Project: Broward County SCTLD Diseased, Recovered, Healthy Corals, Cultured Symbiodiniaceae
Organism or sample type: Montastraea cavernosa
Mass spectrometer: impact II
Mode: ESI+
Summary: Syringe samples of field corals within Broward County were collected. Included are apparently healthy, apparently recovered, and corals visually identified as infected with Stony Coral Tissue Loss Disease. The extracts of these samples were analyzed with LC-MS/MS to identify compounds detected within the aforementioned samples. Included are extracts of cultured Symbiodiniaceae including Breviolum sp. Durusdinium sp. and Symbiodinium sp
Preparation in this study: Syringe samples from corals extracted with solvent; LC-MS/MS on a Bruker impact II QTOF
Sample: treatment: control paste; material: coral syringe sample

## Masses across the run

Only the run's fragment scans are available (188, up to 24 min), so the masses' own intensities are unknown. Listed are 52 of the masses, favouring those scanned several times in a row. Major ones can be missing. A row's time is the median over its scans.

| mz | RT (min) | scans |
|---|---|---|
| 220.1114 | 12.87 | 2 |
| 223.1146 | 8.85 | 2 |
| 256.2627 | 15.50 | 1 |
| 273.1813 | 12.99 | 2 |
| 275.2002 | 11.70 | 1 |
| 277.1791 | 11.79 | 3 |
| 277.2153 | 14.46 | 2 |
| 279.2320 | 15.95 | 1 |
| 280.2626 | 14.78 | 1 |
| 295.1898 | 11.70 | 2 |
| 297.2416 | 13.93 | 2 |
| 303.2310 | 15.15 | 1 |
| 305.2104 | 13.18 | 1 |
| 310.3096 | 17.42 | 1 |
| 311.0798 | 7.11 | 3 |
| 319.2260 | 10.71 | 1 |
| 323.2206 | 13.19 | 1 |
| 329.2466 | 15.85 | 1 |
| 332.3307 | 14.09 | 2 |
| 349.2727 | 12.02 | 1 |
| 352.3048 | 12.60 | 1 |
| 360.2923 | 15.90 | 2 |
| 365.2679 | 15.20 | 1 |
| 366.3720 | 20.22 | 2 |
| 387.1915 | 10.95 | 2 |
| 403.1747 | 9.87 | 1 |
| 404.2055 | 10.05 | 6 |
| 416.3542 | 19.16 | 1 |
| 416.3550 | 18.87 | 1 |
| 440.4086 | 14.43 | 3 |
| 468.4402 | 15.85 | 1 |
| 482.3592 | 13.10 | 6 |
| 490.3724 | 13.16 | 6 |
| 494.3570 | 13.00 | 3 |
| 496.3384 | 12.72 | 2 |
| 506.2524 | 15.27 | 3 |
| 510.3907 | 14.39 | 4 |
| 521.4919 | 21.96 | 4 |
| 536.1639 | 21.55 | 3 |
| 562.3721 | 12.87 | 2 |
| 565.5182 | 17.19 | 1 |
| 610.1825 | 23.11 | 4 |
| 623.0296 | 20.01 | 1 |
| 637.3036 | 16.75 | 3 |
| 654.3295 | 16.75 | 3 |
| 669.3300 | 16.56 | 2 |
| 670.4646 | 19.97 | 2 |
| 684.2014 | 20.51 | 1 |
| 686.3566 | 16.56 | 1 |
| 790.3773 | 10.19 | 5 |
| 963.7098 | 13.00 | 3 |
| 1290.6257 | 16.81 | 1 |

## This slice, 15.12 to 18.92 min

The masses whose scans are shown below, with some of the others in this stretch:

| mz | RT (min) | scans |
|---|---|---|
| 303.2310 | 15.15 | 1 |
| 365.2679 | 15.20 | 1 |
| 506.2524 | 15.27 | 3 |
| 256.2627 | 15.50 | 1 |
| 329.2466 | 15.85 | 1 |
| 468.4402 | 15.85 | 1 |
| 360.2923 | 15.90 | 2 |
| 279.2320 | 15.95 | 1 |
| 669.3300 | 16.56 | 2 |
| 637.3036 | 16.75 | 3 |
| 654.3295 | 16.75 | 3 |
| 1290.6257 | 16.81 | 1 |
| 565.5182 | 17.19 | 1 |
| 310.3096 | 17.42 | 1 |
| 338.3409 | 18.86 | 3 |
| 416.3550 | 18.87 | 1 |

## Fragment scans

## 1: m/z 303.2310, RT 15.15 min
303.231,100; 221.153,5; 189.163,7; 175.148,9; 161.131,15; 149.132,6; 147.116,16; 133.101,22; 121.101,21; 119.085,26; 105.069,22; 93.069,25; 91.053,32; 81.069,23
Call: The ion is C20H31O2+.
Annotated peaks: 303.231 precursor; 221.153 C14H21O2+ loss of C6H10; 189.163 C14H21+; 175.148 C13H19+; 161.131 C12H17+; 149.132 C11H17+; 147.116 C11H15+; 133.101 C10H13+; 121.101 C9H13+; 119.085 C9H11+; 105.069 C8H9+; 93.069 C7H9+; 91.053 C7H7+; 81.069 C6H9+

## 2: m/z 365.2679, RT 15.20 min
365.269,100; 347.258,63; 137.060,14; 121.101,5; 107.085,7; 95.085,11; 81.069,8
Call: Likely formula C22H36O4 ([M+H]+, ion C22H37O4+).
Annotated peaks: 365.269 precursor; 347.258 C22H35O3+ loss of H2O; 137.060 C8H9O2+; 121.101 C9H13+; 107.085 C8H11+; 95.085 C7H11+; 81.069 C6H9+

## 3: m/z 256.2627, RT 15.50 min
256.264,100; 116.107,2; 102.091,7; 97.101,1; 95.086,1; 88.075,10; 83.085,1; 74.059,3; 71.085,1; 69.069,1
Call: Formula C16H33NO, ion [M+H]+. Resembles Palmitamide (CCCCCCCCCCCCCCCC(N)=O) but not peak for peak; possibly an isomer. Chain isomers are possible. (Lipids and lipid-like molecules / Fatty Acyls).
Annotated peaks: 256.264 precursor; 116.107 C6H14NO+; 102.091 C5H12NO+; 97.101 C7H13+; 95.086 C7H11+; 88.075 C4H10NO+; 83.085 C6H11+; 74.059 C3H8NO+; 71.085 C5H11+; 69.069 C5H9+

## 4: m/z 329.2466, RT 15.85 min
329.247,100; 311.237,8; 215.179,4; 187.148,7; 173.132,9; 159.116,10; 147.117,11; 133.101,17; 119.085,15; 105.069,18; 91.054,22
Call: The ion is C22H33O2+.
Annotated peaks: 329.247 precursor; 311.237 C22H31O+ loss of H2O; 215.179 C16H23+; 187.148 C14H19+; 173.132 C13H17+; 159.116 C12H15+; 147.117 C11H15+; 133.101 C10H13+; 119.085 C9H11+; 105.069 C8H9+; 91.054 C7H7+

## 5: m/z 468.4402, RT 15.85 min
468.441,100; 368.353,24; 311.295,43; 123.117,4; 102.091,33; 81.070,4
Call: The ion is C29H58NO3+.
Annotated peaks: 468.441 precursor; 368.353 C23H46NO2+; 311.295 C20H39O2+; 123.117 C9H15+; 102.091 C5H12NO+; 81.070 C6H9+
Chance of each structure for C29H57NO3 [M+H]+: CCCCCCCCCCCCCCCCCC(=O)OCCN1C(C)(C)CC(O)CC1(C)C, p=33%; CCCCCCCCCCCCCCCCCCOC(=O)CN1C(C)(C)CC(O)CC1(C)C, p=3%; not listed, p=64%

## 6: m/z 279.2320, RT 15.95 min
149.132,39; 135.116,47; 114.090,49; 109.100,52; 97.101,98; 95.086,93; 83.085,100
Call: Likely formula C18H30O2 ([M+H]+, ion C18H31O2+).
Annotated peaks: 149.132 C11H17+; 135.116 C10H15+; 109.100 C8H13+; 97.101 C7H13+; 95.086 C7H11+; 83.085 C6H11+

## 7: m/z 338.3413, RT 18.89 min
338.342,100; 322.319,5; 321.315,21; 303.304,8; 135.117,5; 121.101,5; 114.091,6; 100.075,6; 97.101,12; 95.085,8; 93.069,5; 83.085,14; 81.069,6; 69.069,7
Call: The ion is C22H44NO+. Likely class: Fatty Acyls.
Annotated peaks: 338.342 precursor; 321.315 C22H41O+ loss of NH3; 303.304 C22H39+ loss of H2O + NH3; 135.117 C10H15+; 121.101 C9H13+; 114.091 C6H12NO+; 100.075 C5H10NO+; 97.101 C7H13+; 95.085 C7H11+; 93.069 C7H9+; 83.085 C6H11+; 81.069 C6H9+; 69.069 C5H9+

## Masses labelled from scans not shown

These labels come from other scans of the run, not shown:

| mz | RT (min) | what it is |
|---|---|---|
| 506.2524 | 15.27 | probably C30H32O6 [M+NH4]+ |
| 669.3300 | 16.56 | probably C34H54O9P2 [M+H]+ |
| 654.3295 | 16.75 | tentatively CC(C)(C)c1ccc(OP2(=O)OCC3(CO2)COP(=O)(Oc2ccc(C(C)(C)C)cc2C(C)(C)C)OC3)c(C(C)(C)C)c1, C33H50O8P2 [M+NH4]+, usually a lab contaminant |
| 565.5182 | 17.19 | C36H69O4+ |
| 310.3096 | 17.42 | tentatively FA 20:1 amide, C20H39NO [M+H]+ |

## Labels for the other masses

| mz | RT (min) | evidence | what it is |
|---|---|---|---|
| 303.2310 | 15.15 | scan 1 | C20H31O2+ |
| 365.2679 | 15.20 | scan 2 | probably C22H36O4 [M+H]+ |
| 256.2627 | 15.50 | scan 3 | tentatively Palmitamide or an isomer, C16H33NO [M+H]+, usually a lab contaminant |
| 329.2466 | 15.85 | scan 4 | C22H33O2+ |
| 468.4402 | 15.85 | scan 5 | C29H58NO3+ |
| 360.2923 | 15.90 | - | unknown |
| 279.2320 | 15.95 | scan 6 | probably C18H30O2 [M+H]+ |
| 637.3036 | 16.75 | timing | probably [M+H]+ of the molecule that gives 654.3295 (C33H50O8P2), usually a lab contaminant |
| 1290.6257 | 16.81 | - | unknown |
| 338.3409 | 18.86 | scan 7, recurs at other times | C22H44NO+ (perhaps background, or a peak's tail) |
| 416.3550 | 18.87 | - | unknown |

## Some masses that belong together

- At 16.75 min, 2 masses probably come from one molecule, tentatively CC(C)(C)c1ccc(OP2(=O)OCC3(CO2)COP(=O)(Oc2ccc(C(C)(C)C)cc2C(C)(C)C)OC3)c(C(C)(C)C)c1 (C33H50O8P2), usually a lab contaminant: 654.3295 [M+NH4]+ and 637.3036 [M+H]+.